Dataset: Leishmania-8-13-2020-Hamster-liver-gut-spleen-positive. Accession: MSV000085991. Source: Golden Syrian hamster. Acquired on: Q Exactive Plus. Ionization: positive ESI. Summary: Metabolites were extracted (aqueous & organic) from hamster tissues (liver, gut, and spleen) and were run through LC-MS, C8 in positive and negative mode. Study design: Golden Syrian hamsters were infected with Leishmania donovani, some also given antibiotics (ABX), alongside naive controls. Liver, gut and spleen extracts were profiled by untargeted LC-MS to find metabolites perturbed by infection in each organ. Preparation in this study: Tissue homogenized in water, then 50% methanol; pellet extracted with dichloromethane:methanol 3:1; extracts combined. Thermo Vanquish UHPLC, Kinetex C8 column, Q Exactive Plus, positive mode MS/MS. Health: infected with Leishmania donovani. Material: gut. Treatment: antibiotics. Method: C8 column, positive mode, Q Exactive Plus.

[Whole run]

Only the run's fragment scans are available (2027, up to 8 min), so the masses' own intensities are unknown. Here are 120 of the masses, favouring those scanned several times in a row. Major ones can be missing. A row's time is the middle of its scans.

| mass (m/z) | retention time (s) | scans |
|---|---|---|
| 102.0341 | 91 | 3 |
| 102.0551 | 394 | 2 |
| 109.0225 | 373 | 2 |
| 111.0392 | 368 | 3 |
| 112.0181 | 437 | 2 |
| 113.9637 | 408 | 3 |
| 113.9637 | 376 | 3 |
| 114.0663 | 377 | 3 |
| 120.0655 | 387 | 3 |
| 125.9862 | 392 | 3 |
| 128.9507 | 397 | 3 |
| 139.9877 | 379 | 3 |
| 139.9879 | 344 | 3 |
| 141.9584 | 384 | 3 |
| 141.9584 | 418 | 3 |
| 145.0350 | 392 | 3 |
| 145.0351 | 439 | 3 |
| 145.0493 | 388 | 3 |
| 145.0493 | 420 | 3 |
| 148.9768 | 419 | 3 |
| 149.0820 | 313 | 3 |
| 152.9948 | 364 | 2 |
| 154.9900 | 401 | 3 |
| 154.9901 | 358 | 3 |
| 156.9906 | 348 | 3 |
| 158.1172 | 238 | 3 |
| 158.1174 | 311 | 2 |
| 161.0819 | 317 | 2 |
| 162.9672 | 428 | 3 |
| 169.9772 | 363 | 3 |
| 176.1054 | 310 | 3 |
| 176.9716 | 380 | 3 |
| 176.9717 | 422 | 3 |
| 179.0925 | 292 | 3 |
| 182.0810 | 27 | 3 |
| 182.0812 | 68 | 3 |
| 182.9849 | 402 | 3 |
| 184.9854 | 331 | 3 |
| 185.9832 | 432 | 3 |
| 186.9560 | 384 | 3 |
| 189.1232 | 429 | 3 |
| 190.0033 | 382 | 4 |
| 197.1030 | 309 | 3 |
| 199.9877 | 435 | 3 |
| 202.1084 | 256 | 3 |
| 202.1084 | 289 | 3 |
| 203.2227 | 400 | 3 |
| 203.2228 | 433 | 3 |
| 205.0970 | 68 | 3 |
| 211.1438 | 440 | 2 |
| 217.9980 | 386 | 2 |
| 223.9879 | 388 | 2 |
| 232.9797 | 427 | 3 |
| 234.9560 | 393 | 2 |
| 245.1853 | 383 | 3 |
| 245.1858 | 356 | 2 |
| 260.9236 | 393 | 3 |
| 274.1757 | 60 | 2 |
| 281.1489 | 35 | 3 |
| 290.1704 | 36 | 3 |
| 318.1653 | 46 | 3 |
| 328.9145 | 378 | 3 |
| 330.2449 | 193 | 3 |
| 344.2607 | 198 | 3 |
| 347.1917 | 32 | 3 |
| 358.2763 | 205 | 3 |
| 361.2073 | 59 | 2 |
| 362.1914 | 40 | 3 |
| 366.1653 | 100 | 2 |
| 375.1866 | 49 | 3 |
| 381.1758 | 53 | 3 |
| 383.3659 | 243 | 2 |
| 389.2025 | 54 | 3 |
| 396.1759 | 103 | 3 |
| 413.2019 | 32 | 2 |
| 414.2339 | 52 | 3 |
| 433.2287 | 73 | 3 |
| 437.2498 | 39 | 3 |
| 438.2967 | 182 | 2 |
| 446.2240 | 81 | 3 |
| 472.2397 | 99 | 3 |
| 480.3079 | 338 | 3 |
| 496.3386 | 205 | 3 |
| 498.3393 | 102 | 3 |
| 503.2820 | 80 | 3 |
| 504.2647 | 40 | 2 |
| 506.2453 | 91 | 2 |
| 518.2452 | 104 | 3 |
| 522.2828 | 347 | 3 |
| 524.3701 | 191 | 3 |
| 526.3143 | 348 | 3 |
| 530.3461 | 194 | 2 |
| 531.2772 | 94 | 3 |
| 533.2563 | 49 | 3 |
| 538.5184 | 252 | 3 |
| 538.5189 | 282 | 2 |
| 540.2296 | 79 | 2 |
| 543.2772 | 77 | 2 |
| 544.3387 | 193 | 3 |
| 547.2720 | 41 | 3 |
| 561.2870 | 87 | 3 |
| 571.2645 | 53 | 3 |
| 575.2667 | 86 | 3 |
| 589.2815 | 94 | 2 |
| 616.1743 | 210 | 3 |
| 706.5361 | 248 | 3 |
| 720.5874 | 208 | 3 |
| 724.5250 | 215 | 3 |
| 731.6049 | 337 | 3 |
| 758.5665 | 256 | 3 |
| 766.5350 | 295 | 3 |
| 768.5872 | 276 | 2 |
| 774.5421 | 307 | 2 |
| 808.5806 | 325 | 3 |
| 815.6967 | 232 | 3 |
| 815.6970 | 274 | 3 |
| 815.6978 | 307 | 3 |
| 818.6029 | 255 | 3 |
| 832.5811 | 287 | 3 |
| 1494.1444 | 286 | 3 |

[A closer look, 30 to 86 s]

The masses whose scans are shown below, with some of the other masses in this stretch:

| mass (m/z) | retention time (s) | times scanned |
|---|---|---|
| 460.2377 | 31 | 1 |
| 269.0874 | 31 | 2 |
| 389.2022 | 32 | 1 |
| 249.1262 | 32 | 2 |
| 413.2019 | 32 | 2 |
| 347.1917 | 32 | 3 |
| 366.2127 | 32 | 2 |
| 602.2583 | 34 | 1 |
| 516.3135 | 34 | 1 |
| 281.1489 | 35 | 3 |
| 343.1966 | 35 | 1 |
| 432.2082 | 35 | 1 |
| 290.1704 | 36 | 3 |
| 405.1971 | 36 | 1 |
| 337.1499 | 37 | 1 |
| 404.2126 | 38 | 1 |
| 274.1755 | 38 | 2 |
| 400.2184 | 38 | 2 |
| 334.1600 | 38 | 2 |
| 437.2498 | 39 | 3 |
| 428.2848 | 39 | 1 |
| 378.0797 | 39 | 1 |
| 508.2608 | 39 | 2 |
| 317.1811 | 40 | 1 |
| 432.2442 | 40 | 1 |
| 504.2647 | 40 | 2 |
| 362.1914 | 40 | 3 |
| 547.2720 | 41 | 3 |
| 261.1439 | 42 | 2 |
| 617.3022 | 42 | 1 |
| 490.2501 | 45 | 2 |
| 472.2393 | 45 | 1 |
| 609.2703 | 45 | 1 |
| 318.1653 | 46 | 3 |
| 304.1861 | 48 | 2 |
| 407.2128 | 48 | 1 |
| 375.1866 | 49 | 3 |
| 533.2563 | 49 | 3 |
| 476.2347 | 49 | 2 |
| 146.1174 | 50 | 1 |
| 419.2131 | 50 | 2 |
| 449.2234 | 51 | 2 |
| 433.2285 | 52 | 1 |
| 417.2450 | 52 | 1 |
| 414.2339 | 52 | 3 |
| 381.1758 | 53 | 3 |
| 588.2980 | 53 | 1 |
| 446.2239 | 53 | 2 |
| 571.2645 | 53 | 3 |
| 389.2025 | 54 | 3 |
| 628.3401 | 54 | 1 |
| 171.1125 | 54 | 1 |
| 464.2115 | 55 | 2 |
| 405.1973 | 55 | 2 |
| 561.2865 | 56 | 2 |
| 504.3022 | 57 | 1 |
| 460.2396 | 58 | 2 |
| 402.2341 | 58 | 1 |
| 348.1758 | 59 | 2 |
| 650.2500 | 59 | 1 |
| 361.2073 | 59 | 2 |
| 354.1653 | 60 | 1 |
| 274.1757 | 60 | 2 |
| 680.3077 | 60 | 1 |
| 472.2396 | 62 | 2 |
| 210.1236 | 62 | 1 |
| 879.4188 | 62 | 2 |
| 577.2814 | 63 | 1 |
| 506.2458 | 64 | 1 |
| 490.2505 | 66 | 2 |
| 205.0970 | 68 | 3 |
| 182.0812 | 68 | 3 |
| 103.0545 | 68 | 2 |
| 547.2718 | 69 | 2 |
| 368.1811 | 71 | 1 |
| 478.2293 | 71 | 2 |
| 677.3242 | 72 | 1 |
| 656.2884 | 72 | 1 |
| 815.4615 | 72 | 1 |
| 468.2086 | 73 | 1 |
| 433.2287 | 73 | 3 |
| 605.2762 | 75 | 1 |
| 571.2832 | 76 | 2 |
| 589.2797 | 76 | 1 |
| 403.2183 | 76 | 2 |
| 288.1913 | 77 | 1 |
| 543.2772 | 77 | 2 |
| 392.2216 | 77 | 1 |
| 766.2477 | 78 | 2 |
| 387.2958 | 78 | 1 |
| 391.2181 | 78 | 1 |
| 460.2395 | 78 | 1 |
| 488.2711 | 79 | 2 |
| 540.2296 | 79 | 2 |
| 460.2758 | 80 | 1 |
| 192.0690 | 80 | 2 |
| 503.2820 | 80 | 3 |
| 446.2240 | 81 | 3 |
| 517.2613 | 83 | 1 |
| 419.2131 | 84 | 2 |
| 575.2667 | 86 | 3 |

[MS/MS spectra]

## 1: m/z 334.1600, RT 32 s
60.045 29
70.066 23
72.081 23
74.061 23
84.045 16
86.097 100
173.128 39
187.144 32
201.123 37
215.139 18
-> Ion C13H24N3O7+, likely [M+H]+ of C13H23N3O7; structure open. (p = 0.96). Likely class: Polypeptides.
Structure candidates for C13H23N3O7 [M+H]+, most likely first:
  Ser-Leu-Asp, CC(C)CC(NC(=O)C(N)CO)C(=O)NC(CC(=O)O)C(=O)O, p=11%
  Ser-Ile-Asp, CCC(C)C(NC(=O)C(N)CO)C(=O)NC(CC(=O)O)C(=O)O, p=3%
  not listed, p=86%
Assigned peaks:
  m/z 215.139 C10H19N2O3+
  m/z 201.123 C9H17N2O3+
  m/z 187.144 C9H19N2O2+
  m/z 173.128 C8H17N2O2+
  m/z 86.097 C5H12N+
  m/z 84.045 C4H6NO+
  m/z 74.061 C3H8NO+
  m/z 72.081 C4H10N+
  m/z 70.066 C4H8N+
  m/z 60.045 C2H6NO+

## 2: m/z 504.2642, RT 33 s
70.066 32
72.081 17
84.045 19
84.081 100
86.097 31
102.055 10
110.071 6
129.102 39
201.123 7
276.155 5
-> Low-mass fragments fit 110.071 C5H8N3+, 102.055 C4H8NO2+, 86.097 C5H12N+, 84.081 C5H10N+, 84.045 C4H6NO+, 72.081 C4H10N+, 70.066 C4H8N+. Commonly read as 86.097 (leucine or isoleucine immonium), 84.081 (lysine or pipecolate immonium), 84.045 (glutamate or glutamine fragment), though other structures fit. Formula: undetermined. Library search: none.

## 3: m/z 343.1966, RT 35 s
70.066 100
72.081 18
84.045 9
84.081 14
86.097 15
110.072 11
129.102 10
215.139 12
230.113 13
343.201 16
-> [M+H]+ of C15H26N4O5; a weak lead is Leu-Asn-Pro, CC(C)CC(N)C(=O)NC(CC(N)=O)C(=O)N1CCCC1C(=O)O or something close to it. (p = 0.51).
Structure candidates for C15H26N4O5 [M+H]+, most likely first:
  Leu-Asn-Pro, CC(C)CC(N)C(=O)NC(CC(N)=O)C(=O)N1CCCC1C(=O)O, p=5%
  Gln-Val-Pro, CC(C)C(NC(=O)C(N)CCC(N)=O)C(=O)N1CCCC1C(=O)O, p=4%
  Asn-Ile-Pro, CCC(C)C(NC(=O)C(N)CC(N)=O)C(=O)N1CCCC1C(=O)O, p=4%
  not listed, p=87%
Assigned peaks:
  m/z 343.201 C15H27N4O5+ precursor
  m/z 230.113 C9H16N3O4+
  m/z 215.139 C10H19N2O3+
  m/z 129.102 C6H13N2O+
  m/z 110.072 C5H8N3+
  m/z 86.097 C5H12N+
  m/z 84.081 C5H10N+
  m/z 84.045 C4H6NO+
  m/z 72.081 C4H10N+
  m/z 70.066 C4H8N+

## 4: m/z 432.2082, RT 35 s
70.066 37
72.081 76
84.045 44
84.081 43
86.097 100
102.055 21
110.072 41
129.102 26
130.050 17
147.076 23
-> Low-mass fragments fit 147.076 C5H11N2O3+, 130.050 C5H8NO3+, 110.072 C5H8N3+, 102.055 C4H8NO2+, 86.097 C5H12N+, 84.081 C5H10N+, 84.045 C4H6NO+, 72.081 C4H10N+, 70.066 C4H8N+. Commonly read as 110.072 (histidine immonium), 86.097 (leucine or isoleucine immonium), 84.081 (lysine or pipecolate immonium), though other structures fit. Candidate ion formulas, none certain: C17H30N5O8+, score 0.19. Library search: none.

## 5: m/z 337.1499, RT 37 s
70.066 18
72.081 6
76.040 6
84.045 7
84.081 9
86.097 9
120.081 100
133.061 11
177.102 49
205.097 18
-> [M+H]+ of C15H20N4O5; a weak lead is NCC(=O)NC(Cc1ccccc1)C(=O)NCC(=O)NCC(=O)O or something close to it. (p = 0.52). Likely class: Polypeptides.
Assigned peaks:
  m/z 205.097 C11H13N2O2+
  m/z 177.102 C10H13N2O+
  m/z 133.061 C4H9N2O3+
  m/z 120.081 C8H10N+
  m/z 86.097 C5H12N+
  m/z 84.081 C5H10N+
  m/z 84.045 C4H6NO+
  m/z 76.040 C2H6NO2+
  m/z 72.081 C4H10N+
  m/z 70.066 C4H8N+

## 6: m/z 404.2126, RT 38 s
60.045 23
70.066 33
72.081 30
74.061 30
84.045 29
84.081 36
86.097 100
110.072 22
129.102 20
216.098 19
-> Ion formula probably C16H30N5O7+. (p = 0.69).
Assigned peaks:
  m/z 216.098 C8H14N3O4+
  m/z 129.102 C6H13N2O+
  m/z 110.072 C5H8N3+
  m/z 86.097 C5H12N+
  m/z 84.081 C5H10N+
  m/z 84.045 C4H6NO+
  m/z 74.061 C3H8NO+
  m/z 72.081 C4H10N+
  m/z 70.066 C4H8N+
  m/z 60.045 C2H6NO+

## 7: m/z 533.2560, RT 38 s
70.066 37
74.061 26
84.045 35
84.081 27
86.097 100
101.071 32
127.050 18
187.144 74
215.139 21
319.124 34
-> Ion C21H37N6O10+, likely [M+H]+ of C21H36N6O10; structure open. (p = 0.79).
Assigned peaks:
  m/z 319.124 C11H19N4O7+
  m/z 215.139 C10H19N2O3+
  m/z 187.144 C9H19N2O2+
  m/z 127.050 C5H7N2O2+
  m/z 101.071 C4H9N2O+
  m/z 86.097 C5H12N+
  m/z 84.081 C5H10N+
  m/z 84.045 C4H6NO+
  m/z 74.061 C3H8NO+
  m/z 70.066 C4H8N+

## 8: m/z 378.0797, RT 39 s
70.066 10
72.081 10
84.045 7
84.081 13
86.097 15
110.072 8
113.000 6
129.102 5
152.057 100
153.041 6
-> [M+H]+ of C11H16N5O8P; a weak lead is COCC1OC(n2cnc3c(=O)[nH]c(N)nc32)C(O)C1OP(=O)(O)O or something close to it. (p = 0.51).
Assigned peaks:
  m/z 129.102 C6H13N2O+
  m/z 113.000 CH6O4P+
  m/z 110.072 C5H8N3+
  m/z 86.097 C5H12N+
  m/z 84.081 C5H10N+
  m/z 84.045 C4H6NO+
  m/z 72.081 C4H10N+
  m/z 70.066 C4H8N+

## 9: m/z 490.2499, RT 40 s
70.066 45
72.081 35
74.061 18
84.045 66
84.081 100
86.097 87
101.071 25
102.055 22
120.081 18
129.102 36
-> Ion formula probably C20H36N5O9+. This ion alone may not settle the call. (p = 0.72).
Assigned peaks:
  m/z 129.102 C6H13N2O+
  m/z 120.081 C8H10N+
  m/z 102.055 C4H8NO2+
  m/z 101.071 C4H9N2O+
  m/z 86.097 C5H12N+
  m/z 84.081 C5H10N+
  m/z 84.045 C4H6NO+
  m/z 74.061 C3H8NO+
  m/z 72.081 C4H10N+
  m/z 70.066 C4H8N+

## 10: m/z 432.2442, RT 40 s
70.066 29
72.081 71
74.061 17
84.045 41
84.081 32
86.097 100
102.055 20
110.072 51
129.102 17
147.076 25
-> Ion formula probably C18H34N5O7+. (p = 0.69).
Assigned peaks:
  m/z 147.076 C5H11N2O3+
  m/z 129.102 C6H13N2O+
  m/z 110.072 C5H8N3+
  m/z 102.055 C4H8NO2+
  m/z 86.097 C5H12N+
  m/z 84.081 C5H10N+
  m/z 84.045 C4H6NO+
  m/z 74.061 C3H8NO+
  m/z 72.081 C4H10N+
  m/z 70.066 C4H8N+

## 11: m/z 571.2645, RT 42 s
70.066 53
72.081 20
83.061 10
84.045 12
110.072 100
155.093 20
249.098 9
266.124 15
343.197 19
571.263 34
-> [M+H]+ of C23H38N8O7S; a weak lead is CSCCC(NC(=O)C(NC(=O)CNC(=O)C(CCC(N)=O)NC(=O)C(N)Cc1cnc[nH]1)C(C)C)C(=O)O or something close to it. (p = 0.61). Likely class: Polypeptides.
Assigned peaks:
  m/z 571.263 C23H39N8O7S+ precursor
  m/z 155.093 C6H11N4O+
  m/z 110.072 C5H8N3+
  m/z 84.045 C4H6NO+
  m/z 83.061 C4H7N2+
  m/z 72.081 C4H10N+
  m/z 70.066 C4H8N+

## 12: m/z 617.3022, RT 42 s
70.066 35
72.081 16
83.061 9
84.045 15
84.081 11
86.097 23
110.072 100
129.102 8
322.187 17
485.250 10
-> Ion formula probably C28H41N8O8+. (p = 0.56).
Assigned peaks:
  m/z 129.102 C6H13N2O+
  m/z 110.072 C5H8N3+
  m/z 86.097 C5H12N+
  m/z 84.081 C5H10N+
  m/z 84.045 C4H6NO+
  m/z 83.061 C4H7N2+
  m/z 72.081 C4H10N+
  m/z 70.066 C4H8N+

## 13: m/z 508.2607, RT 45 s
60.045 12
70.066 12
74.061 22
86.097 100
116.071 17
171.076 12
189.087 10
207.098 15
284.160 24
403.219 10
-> Ion C20H38N5O10+, likely [M+H]+ of C20H37N5O10; structure open. (p = 0.86).
Assigned peaks:
  m/z 403.219 C17H31N4O7+
  m/z 284.160 C13H22N3O4+
  m/z 207.098 C7H15N2O5+
  m/z 189.087 C7H13N2O4+
  m/z 171.076 C7H11N2O3+
  m/z 116.071 C5H10NO2+
  m/z 86.097 C5H12N+
  m/z 74.061 C3H8NO+
  m/z 70.066 C4H8N+
  m/z 60.045 C2H6NO+

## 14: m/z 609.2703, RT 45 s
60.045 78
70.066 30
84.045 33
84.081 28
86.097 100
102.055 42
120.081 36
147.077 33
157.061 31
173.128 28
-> Low-mass fragments fit 157.061 C6H9N2O3+, 147.077 C5H11N2O3+, 120.081 C8H10N+, 102.055 C4H8NO2+, 86.097 C5H12N+, 84.081 C5H10N+, 84.045 C4H6NO+, 70.066 C4H8N+, 60.045 C2H6NO+. Commonly read as 120.081 (phenylalanine immonium), 86.097 (leucine or isoleucine immonium), 84.081 (lysine or pipecolate immonium), though other structures fit. Formula: undetermined. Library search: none.

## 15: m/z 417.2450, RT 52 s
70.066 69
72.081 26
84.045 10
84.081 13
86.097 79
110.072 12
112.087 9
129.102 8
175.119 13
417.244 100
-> Low-mass fragments fit 112.087 C5H10N3+, 110.072 C5H8N3+, 86.097 C5H12N+, 84.081 C5H10N+, 84.045 C4H6NO+, 72.081 C4H10N+, 70.066 C4H8N+. Commonly read as 86.097 (leucine or isoleucine immonium), 84.081 (lysine or pipecolate immonium), 70.066 (proline immonium), though other structures fit. Candidate ion formulas, none certain: C17H33N6O6+, score 0.16. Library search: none.

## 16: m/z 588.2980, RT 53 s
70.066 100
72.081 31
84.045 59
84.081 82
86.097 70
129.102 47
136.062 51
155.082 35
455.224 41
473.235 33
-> Ion formula probably C24H42N7O10+. (p = 0.71).
Assigned peaks:
  m/z 473.235 C19H33N6O8+
  m/z 455.224 C19H31N6O7+
  m/z 155.082 C7H11N2O2+
  m/z 129.102 C6H13N2O+
  m/z 86.097 C5H12N+
  m/z 84.081 C5H10N+
  m/z 84.045 C4H6NO+
  m/z 72.081 C4H10N+
  m/z 70.066 C4H8N+

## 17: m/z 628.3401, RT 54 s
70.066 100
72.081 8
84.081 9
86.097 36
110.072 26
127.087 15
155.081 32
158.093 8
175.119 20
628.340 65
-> Low-mass fragments fit 158.093 C6H12N3O2+, 110.072 C5H8N3+, 86.097 C5H12N+, 84.081 C5H10N+, 72.081 C4H10N+, 70.066 C4H8N+. Commonly read as 110.072 (histidine immonium), 86.097 (leucine or isoleucine immonium), 70.066 (proline immonium), though other structures fit. Formula: undetermined. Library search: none.

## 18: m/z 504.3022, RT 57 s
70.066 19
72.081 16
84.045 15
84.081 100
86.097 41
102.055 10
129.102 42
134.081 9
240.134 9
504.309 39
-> Low-mass fragments fit 134.081 C5H12NO3+, 102.055 C4H8NO2+, 86.097 C5H12N+, 84.081 C5H10N+, 84.045 C4H6NO+, 72.081 C4H10N+, 70.066 C4H8N+. Commonly read as 86.097 (leucine or isoleucine immonium), 84.081 (lysine or pipecolate immonium), 70.066 (proline immonium), though other structures fit. Formula: undetermined. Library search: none.

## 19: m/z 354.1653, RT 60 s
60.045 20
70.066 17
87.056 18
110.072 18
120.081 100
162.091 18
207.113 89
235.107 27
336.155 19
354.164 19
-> [M+H]+ of C16H23N3O6; a weak lead is Ser-Phe-Thr, CC(O)C(NC(=O)C(Cc1ccccc1)NC(=O)C(N)CO)C(=O)O or something close to it. (p = 0.53). Likely class: Polypeptides.
Assigned peaks:
  m/z 354.164 C16H24N3O6+ precursor
  m/z 235.107 C12H15N2O3+
  m/z 207.113 C11H15N2O2+
  m/z 162.091 C10H12NO+
  m/z 120.081 C8H10N+
  m/z 110.072 C5H8N3+
  m/z 87.056 C3H7N2O+
  m/z 70.066 C4H8N+
  m/z 60.045 C2H6NO+

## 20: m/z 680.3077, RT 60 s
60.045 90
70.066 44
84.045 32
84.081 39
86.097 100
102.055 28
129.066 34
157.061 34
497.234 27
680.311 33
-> Low-mass fragments fit 157.061 C6H9N2O3+, 129.066 C5H9N2O2+, 102.055 C4H8NO2+, 86.097 C5H12N+, 84.081 C5H10N+, 84.045 C4H6NO+, 70.066 C4H8N+, 60.045 C2H6NO+. Commonly read as 86.097 (leucine or isoleucine immonium), 84.081 (lysine or pipecolate immonium), 84.045 (glutamate or glutamine fragment), though other structures fit. Formula: undetermined. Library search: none.

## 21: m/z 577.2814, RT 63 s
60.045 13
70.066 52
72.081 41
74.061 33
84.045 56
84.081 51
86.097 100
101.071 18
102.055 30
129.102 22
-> Low-mass fragments fit 129.102 C6H13N2O+, 102.055 C4H8NO2+, 101.071 C4H9N2O+, 86.097 C5H12N+, 84.081 C5H10N+, 84.045 C4H6NO+, 74.061 C3H8NO+, 72.081 C4H10N+, 70.066 C4H8N+, 60.045 C2H6NO+. Commonly read as 86.097 (leucine or isoleucine immonium), 84.081 (lysine or pipecolate immonium), 84.045 (glutamate or glutamine fragment), though other structures fit. Formula: undetermined. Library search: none.

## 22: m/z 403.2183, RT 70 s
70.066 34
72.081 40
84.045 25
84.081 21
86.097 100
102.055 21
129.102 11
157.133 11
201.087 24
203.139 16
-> Ion C17H31N4O7+, likely [M+H]+ of C17H30N4O7; structure open. (p = 0.95).
Assigned peaks:
  m/z 203.139 C9H19N2O3+
  m/z 201.087 C8H13N2O4+
  m/z 157.133 C8H17N2O+
  m/z 129.102 C6H13N2O+
  m/z 102.055 C4H8NO2+
  m/z 86.097 C5H12N+
  m/z 84.081 C5H10N+
  m/z 84.045 C4H6NO+
  m/z 72.081 C4H10N+
  m/z 70.066 C4H8N+

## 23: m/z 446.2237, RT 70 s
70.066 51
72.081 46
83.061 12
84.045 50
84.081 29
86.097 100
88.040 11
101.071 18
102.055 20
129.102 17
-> Ion C18H32N5O8+, likely [M+H]+ of C18H31N5O8; structure open. (p = 0.93).
Assigned peaks:
  m/z 129.102 C6H13N2O+
  m/z 102.055 C4H8NO2+
  m/z 101.071 C4H9N2O+
  m/z 88.040 C3H6NO2+
  m/z 86.097 C5H12N+
  m/z 84.081 C5H10N+
  m/z 84.045 C4H6NO+
  m/z 83.061 C4H7N2+
  m/z 72.081 C4H10N+
  m/z 70.066 C4H8N+

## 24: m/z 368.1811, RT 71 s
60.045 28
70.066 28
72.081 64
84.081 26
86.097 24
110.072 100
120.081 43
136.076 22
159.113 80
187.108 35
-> [M+H]+ of C17H25N3O6; a weak lead is Ser-Val-Tyr, CC(C)C(NC(=O)C(N)CO)C(=O)NC(Cc1ccc(O)cc1)C(=O)O or something close to it. (p = 0.52).
Structure candidates for C17H25N3O6 [M+H]+, most likely first:
  Ser-Val-Tyr, CC(C)C(NC(=O)C(N)CO)C(=O)NC(Cc1ccc(O)cc1)C(=O)O, p=28%
  Val-Ser-Tyr, CC(C)C(N)C(=O)NC(CO)C(=O)NC(Cc1ccc(O)cc1)C(=O)O, p=5%
  not listed, p=67%
Assigned peaks:
  m/z 187.108 C8H15N2O3+
  m/z 159.113 C7H15N2O2+
  m/z 136.076 C8H10NO+
  m/z 120.081 C8H10N+
  m/z 110.072 C5H8N3+
  m/z 86.097 C5H12N+
  m/z 84.081 C5H10N+
  m/z 72.081 C4H10N+
  m/z 70.066 C4H8N+
  m/z 60.045 C2H6NO+

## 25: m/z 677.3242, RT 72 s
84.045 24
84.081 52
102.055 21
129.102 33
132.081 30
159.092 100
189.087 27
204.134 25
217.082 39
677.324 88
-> Ion C30H45N8O10+, likely [M+H]+ of C30H44N8O10; structure open. (p = 0.97). Likely class: Polypeptides.
Structure candidates for C30H44N8O10 [M+H]+, most likely first:
  CC(NC(=O)C(CCC(=O)O)NC(=O)C(N)CO)C(=O)NC(Cc1c[nH]c2ccccc12)C(=O)NCC(=O)NC(CCCCN)C(=O)O (in silico), p=11%
  not listed, p=89%
Assigned peaks:
  m/z 677.324 C30H45N8O10+ precursor
  m/z 217.082 C8H13N2O5+
  m/z 204.134 C8H18N3O3+
  m/z 189.087 C7H13N2O4+
  m/z 159.092 C10H11N2+
  m/z 132.081 C9H10N+
  m/z 129.102 C6H13N2O+
  m/z 102.055 C4H8NO2+
  m/z 84.081 C5H10N+
  m/z 84.045 C4H6NO+

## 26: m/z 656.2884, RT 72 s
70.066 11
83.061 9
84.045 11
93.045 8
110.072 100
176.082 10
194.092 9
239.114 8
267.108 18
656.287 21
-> Ion C27H42N7O12+, likely [M+H]+ of C27H41N7O12; structure open. (p = 0.91). Likely class: Polypeptides.
Structure candidates for C27H41N7O12 [M+H]+, most likely first:
  CC(C)CC(NC(=O)C(CCC(=O)O)NC(=O)C(CCC(=O)O)NC(=O)C(CCC(=O)O)NC(=O)C(N)Cc1cnc[nH]1)C(=O)O (in silico), p=5%
  CCC(C)C(NC(=O)C(CCC(=O)O)NC(=O)C(CCC(=O)O)NC(=O)C(CCC(=O)O)NC(=O)C(N)Cc1cnc[nH]1)C(=O)O (in silico), p=5%
  not listed, p=90%
Assigned peaks:
  m/z 656.287 C27H42N7O12+ precursor
  m/z 194.092 C9H12N3O2+
  m/z 176.082 C9H10N3O+
  m/z 110.072 C5H8N3+
  m/z 93.045 C5H5N2+
  m/z 84.045 C4H6NO+
  m/z 83.061 C4H7N2+
  m/z 70.066 C4H8N+

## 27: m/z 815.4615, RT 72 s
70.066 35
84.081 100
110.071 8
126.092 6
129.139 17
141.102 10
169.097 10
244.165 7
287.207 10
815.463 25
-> Low-mass fragments fit 129.139 C7H17N2+, 126.092 C7H12NO+, 110.071 C5H8N3+, 84.081 C5H10N+, 70.066 C4H8N+. Commonly read as 84.081 (lysine or pipecolate immonium), 70.066 (proline immonium), though other structures fit. Formula: undetermined. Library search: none.

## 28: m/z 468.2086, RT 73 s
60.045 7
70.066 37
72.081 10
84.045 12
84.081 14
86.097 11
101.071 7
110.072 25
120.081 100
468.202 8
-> Ion formula probably C20H30N5O8+. (p = 0.52).
Assigned peaks:
  m/z 120.081 C8H10N+
  m/z 110.072 C5H8N3+
  m/z 101.071 C4H9N2O+
  m/z 86.097 C5H12N+
  m/z 84.081 C5H10N+
  m/z 84.045 C4H6NO+
  m/z 72.081 C4H10N+
  m/z 70.066 C4H8N+
  m/z 60.045 C2H6NO+

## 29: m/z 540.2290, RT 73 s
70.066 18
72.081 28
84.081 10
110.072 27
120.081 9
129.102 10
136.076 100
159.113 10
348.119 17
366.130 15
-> Ion C23H34N5O10+, likely [M+H]+ of C23H33N5O10; structure open. (p = 0.91). Likely class: Polypeptides.
Structure candidates for C23H33N5O10 [M+H]+, most likely first:
  CC(C)C(NC(=O)C(Cc1ccc(O)cc1)NC(=O)C(CO)NC(=O)C(N)CC(=O)O)C(=O)NCC(=O)O (in silico), p=16%
  not listed, p=84%
Assigned peaks:
  m/z 366.130 C16H20N3O7+
  m/z 348.119 C16H18N3O6+
  m/z 159.113 C7H15N2O2+
  m/z 136.076 C8H10NO+
  m/z 129.102 C6H13N2O+
  m/z 120.081 C8H10N+
  m/z 110.072 C5H8N3+
  m/z 84.081 C5H10N+
  m/z 72.081 C4H10N+
  m/z 70.066 C4H8N+

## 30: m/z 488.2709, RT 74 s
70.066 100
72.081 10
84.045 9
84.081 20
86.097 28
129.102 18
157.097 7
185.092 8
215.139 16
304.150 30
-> Ion formula probably C21H38N5O8+. (p = 0.68).
Assigned peaks:
  m/z 304.150 C12H22N3O6+
  m/z 215.139 C10H19N2O3+
  m/z 185.092 C8H13N2O3+
  m/z 157.097 C7H13N2O2+
  m/z 129.102 C6H13N2O+
  m/z 86.097 C5H12N+
  m/z 84.081 C5H10N+
  m/z 84.045 C4H6NO+
  m/z 72.081 C4H10N+
  m/z 70.066 C4H8N+

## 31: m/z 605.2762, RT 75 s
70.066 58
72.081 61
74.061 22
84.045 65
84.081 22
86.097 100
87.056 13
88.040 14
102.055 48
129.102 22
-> Low-mass fragments fit 102.055 C4H8NO2+, 88.040 C3H6NO2+, 87.056 C3H7N2O+, 86.097 C5H12N+, 84.081 C5H10N+, 84.045 C4H6NO+, 74.061 C3H8NO+, 72.081 C4H10N+, 70.066 C4H8N+. Commonly read as 86.097 (leucine or isoleucine immonium), 84.081 (lysine or pipecolate immonium), 84.045 (glutamate or glutamine fragment), though other structures fit. Candidate ion formulas, none certain: C24H41N6O12+, score 0.12; C23H45N2O16+, score 0.12. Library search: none.

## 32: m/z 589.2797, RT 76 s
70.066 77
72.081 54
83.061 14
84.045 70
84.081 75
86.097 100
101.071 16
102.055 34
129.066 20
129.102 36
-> Low-mass fragments fit 129.066 C5H9N2O2+, 102.055 C4H8NO2+, 101.071 C4H9N2O+, 86.097 C5H12N+, 84.081 C5H10N+, 84.045 C4H6NO+, 83.061 C4H7N2+, 72.081 C4H10N+, 70.066 C4H8N+. Commonly read as 86.097 (leucine or isoleucine immonium), 84.081 (lysine or pipecolate immonium), 84.045 (glutamate or glutamine fragment), though other structures fit. Formula: undetermined. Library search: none.

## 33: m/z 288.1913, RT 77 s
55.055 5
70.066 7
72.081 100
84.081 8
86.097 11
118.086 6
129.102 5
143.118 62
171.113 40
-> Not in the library, but it fragments like ValylIsoleucine (CCC(C)C(NC(=O)C(N)C(C)C)C(=O)O) offset by +57.0215 = +C2H3NO. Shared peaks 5, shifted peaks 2. Likely C13H25N3O4, observed as [M+H]+. The formula is firmer than the structure.
Assigned peaks:
  m/z 143.118 C7H15N2O+
  m/z 129.102 C6H13N2O+
  m/z 86.097 C5H12N+
  m/z 84.081 C5H10N+
  m/z 72.081 C4H10N+
  m/z 70.066 C4H8N+
  m/z 55.055 C4H7+

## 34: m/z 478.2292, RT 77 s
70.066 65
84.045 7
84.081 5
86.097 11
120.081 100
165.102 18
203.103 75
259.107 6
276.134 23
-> Ion C22H32N5O7+, likely [M+H]+ of C22H31N5O7; structure open. (p = 0.96). Likely class: Polypeptides.
Structure candidates for C22H31N5O7 [M+H]+, most likely first:
  NC(=O)CCC(NC(=O)C(N)Cc1ccccc1)C(=O)N1CCCC1C(=O)NC(CO)C(=O)O (in silico), p=21%
  not listed, p=79%
Assigned peaks:
  m/z 276.134 C14H18N3O3+
  m/z 203.103 C8H15N2O4+
  m/z 165.102 C9H13N2O+
  m/z 120.081 C8H10N+
  m/z 86.097 C5H12N+
  m/z 84.081 C5H10N+
  m/z 84.045 C4H6NO+
  m/z 70.066 C4H8N+

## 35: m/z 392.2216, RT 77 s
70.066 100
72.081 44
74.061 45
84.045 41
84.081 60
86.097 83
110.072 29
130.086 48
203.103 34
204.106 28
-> Ion C16H31N4O7+, likely [M+H]+ of C16H30N4O7; structure open. (p = 0.85) Likely class: Polypeptides. What was isolated is the M+1 isotope of that ion.

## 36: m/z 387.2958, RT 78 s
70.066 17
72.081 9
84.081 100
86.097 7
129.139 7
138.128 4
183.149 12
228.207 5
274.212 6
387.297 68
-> Ion C19H39N4O4+, likely [M+H]+ of C19H38N4O4; structure open. (p = 0.97). Likely class: Carboxylic acids and derivatives.
Assigned peaks:
  m/z 387.297 C19H39N4O4+ precursor
  m/z 274.212 C13H28N3O3+
  m/z 228.207 C12H26N3O+
  m/z 183.149 C10H19N2O+
  m/z 138.128 C9H16N+
  m/z 129.139 C7H17N2+
  m/z 86.097 C5H12N+
  m/z 84.081 C5H10N+
  m/z 72.081 C4H10N+
  m/z 70.066 C4H8N+

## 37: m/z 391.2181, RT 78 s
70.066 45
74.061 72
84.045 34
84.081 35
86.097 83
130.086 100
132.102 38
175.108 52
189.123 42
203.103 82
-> Ion C16H31N4O7+, likely [M+H]+ of C16H30N4O7; structure open. (p = 0.96). Likely class: Polypeptides.
Structure candidates for C16H30N4O7 [M+H]+, most likely first:
  CCC(C)C(NC(=O)CNC(=O)C(NC(=O)C(N)C(C)O)C(C)O)C(=O)O (in silico), p=5%
  CC(C)CC(NC(=O)CNC(=O)C(NC(=O)C(N)C(C)O)C(C)O)C(=O)O (in silico), p=5%
  not listed, p=90%
Assigned peaks:
  m/z 203.103 C8H15N2O4+
  m/z 189.123 C8H17N2O3+
  m/z 175.108 C7H15N2O3+
  m/z 132.102 C6H14NO2+
  m/z 130.086 C6H12NO2+
  m/z 86.097 C5H12N+
  m/z 84.081 C5H10N+
  m/z 84.045 C4H6NO+
  m/z 74.061 C3H8NO+
  m/z 70.066 C4H8N+

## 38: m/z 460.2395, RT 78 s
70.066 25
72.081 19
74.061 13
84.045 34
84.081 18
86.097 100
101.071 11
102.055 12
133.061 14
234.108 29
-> Ion C19H34N5O8+, likely [M+H]+ of C19H33N5O8; structure open. (p = 0.83).
Assigned peaks:
  m/z 234.108 C8H16N3O5+
  m/z 133.061 C4H9N2O3+
  m/z 102.055 C4H8NO2+
  m/z 101.071 C4H9N2O+
  m/z 86.097 C5H12N+
  m/z 84.081 C5H10N+
  m/z 84.045 C4H6NO+
  m/z 74.061 C3H8NO+
  m/z 72.081 C4H10N+
  m/z 70.066 C4H8N+

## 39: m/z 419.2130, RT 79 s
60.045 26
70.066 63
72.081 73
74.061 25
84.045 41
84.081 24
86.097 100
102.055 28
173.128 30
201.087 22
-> Ion C17H31N4O8+, likely [M+H]+ of C17H30N4O8; structure open. (p = 0.95).
Assigned peaks:
  m/z 201.087 C8H13N2O4+
  m/z 173.128 C8H17N2O2+
  m/z 102.055 C4H8NO2+
  m/z 86.097 C5H12N+
  m/z 84.081 C5H10N+
  m/z 84.045 C4H6NO+
  m/z 74.061 C3H8NO+
  m/z 72.081 C4H10N+
  m/z 70.066 C4H8N+
  m/z 60.045 C2H6NO+

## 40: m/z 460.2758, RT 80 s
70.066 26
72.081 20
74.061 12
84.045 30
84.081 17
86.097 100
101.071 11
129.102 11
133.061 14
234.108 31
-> Low-mass fragments fit 101.071 C4H9N2O+, 86.097 C5H12N+, 84.081 C5H10N+, 84.045 C4H6NO+, 74.061 C3H8NO+, 72.081 C4H10N+, 70.066 C4H8N+. Commonly read as 86.097 (leucine or isoleucine immonium), 84.081 (lysine or pipecolate immonium), 84.045 (glutamate or glutamine fragment), though other structures fit. Candidate ion formulas, none certain: C20H38N5O7+, score 0.14. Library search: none.

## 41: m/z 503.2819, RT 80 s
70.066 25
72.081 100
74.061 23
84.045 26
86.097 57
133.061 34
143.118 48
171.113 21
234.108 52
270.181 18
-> Ion C21H39N6O8+, likely [M+H]+ of C21H38N6O8; structure open. (p = 0.87).
Assigned peaks:
  m/z 234.108 C8H16N3O5+
  m/z 171.113 C8H15N2O2+
  m/z 143.118 C7H15N2O+
  m/z 133.061 C4H9N2O3+
  m/z 86.097 C5H12N+
  m/z 84.045 C4H6NO+
  m/z 74.061 C3H8NO+
  m/z 72.081 C4H10N+
  m/z 70.066 C4H8N+

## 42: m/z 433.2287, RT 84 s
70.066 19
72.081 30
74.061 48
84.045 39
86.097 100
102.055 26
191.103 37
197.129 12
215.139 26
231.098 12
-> Ion C18H33N4O8+, likely [M+H]+ of C18H32N4O8; structure open. (p = 0.98). Likely class: Polypeptides.
Assigned peaks:
  m/z 231.098 C9H15N2O5+
  m/z 215.139 C10H19N2O3+
  m/z 197.129 C10H17N2O2+
  m/z 191.103 C7H15N2O4+
  m/z 102.055 C4H8NO2+
  m/z 86.097 C5H12N+
  m/z 84.045 C4H6NO+
  m/z 74.061 C3H8NO+
  m/z 72.081 C4H10N+
  m/z 70.066 C4H8N+

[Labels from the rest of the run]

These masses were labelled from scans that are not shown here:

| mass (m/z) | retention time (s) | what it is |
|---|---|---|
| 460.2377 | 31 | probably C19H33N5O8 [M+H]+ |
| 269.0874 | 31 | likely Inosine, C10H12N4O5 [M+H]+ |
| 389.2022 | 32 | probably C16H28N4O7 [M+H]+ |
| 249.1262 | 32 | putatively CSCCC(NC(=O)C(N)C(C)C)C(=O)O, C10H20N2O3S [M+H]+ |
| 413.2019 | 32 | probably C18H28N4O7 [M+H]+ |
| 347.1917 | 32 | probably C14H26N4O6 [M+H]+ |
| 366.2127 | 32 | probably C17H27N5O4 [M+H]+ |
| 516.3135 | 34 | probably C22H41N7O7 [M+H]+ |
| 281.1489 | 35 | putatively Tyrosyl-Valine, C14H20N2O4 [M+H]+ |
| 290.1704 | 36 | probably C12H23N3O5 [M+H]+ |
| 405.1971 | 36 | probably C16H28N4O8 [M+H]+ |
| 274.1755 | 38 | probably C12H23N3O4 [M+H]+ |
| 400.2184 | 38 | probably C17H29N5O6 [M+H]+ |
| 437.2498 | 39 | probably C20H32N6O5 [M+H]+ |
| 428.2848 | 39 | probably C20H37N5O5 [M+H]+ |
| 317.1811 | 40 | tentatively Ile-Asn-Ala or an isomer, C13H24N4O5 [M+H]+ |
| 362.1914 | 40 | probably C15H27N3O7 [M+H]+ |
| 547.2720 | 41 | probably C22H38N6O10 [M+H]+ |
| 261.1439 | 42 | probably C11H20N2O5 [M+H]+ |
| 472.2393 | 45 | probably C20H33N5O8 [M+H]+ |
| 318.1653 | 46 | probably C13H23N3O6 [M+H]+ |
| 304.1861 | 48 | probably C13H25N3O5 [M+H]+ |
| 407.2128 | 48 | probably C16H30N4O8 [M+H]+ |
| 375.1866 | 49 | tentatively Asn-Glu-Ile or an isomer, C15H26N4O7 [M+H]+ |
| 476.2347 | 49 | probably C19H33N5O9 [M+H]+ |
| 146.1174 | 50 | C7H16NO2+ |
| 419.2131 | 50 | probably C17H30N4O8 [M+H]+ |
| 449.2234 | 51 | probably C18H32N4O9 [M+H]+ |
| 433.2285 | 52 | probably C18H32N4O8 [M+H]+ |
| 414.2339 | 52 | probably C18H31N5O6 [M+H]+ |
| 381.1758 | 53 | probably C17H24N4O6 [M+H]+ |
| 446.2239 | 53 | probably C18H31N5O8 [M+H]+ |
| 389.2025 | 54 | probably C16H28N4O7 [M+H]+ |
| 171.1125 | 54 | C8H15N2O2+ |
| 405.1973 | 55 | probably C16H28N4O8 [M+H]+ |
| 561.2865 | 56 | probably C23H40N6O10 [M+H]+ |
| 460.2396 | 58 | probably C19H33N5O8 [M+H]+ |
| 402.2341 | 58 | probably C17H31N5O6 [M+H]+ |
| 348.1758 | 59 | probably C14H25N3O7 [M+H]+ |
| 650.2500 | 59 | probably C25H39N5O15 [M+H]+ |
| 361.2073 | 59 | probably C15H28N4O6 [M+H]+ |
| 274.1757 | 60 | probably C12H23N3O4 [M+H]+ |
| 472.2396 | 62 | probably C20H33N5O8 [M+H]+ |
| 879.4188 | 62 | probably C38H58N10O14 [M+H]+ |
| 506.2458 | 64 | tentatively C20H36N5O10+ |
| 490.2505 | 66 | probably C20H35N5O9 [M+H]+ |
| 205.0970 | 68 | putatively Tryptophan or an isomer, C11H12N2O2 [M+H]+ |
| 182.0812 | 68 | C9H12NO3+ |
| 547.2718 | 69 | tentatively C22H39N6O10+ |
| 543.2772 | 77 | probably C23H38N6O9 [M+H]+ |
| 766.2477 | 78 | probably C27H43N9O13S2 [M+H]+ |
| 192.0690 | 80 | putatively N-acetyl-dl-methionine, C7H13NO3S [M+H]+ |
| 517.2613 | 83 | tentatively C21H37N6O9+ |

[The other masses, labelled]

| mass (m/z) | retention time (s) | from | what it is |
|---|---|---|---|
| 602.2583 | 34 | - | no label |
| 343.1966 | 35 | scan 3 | tentatively Leu-Asn-Pro or an isomer, C15H26N4O5 [M+H]+ |
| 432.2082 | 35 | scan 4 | no label |
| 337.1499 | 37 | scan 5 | tentatively NCC(=O)NC(Cc1ccccc1)C(=O)NCC(=O)NCC(=O)O or an isomer, C15H20N4O5 [M+H]+ |
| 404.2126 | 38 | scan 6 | tentatively C16H30N5O7+ |
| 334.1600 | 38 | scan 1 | probably C13H23N3O7 [M+H]+ |
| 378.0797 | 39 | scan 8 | tentatively COCC1OC(n2cnc3c(=O)[nH]c(N)nc32)C(O)C1OP(=O)(O)O or an isomer, C11H16N5O8P [M+H]+ |
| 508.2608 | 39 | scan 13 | probably C20H37N5O10 [M+H]+ |
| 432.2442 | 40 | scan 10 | tentatively C18H34N5O7+ |
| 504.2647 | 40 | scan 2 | no label |
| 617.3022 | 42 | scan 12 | tentatively C28H41N8O8+ |
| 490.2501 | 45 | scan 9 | tentatively C20H36N5O9+ |
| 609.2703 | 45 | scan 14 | no label |
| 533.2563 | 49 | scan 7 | probably C21H36N6O10 [M+H]+ |
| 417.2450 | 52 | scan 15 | no label |
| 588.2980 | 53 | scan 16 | tentatively C24H42N7O10+ |
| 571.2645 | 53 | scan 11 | tentatively CSCCC(NC(=O)C(NC(=O)CNC(=O)C(CCC(N)=O)NC(=O)C(N)Cc1cnc[nH]1)C(C)C)C(=O)O or an isomer, C23H38N8O7S [M+H]+ |
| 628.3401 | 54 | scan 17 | no label |
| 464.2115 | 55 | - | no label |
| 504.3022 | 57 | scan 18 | no label |
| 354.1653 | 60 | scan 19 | tentatively Ser-Phe-Thr or an isomer, C16H23N3O6 [M+H]+ |
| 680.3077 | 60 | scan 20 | no label |
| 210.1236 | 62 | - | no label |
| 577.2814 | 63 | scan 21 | no label |
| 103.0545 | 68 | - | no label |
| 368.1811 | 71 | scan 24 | tentatively Ser-Val-Tyr or an isomer, C17H25N3O6 [M+H]+ |
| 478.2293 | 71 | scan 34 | probably C22H31N5O7 [M+H]+ |
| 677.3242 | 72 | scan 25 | probably C30H44N8O10 [M+H]+ |
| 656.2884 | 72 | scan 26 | probably C27H41N7O12 [M+H]+ |
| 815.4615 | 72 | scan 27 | no label |
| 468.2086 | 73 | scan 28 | tentatively C20H30N5O8+ |
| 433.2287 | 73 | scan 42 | probably C18H32N4O8 [M+H]+ |
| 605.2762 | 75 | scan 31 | no label |
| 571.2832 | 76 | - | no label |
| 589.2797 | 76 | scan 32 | no label |
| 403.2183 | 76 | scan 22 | probably C17H30N4O7 [M+H]+ |
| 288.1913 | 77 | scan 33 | probably C13H25N3O4 [M+H]+ |
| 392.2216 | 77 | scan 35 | perhaps an isotope peak of C16H31N4O7+ |
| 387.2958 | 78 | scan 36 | probably C19H38N4O4 [M+H]+ |
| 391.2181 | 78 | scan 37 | probably C16H30N4O7 [M+H]+ |
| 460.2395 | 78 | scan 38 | probably C19H33N5O8 [M+H]+ |
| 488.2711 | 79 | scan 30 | tentatively C21H38N5O8+ |
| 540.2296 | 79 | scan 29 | probably C23H33N5O10 [M+H]+ |
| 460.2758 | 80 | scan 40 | no label |
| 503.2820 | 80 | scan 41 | probably C21H38N6O8 [M+H]+ |
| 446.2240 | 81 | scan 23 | probably C18H31N5O8 [M+H]+ |
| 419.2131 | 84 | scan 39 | probably C17H30N4O8 [M+H]+ |
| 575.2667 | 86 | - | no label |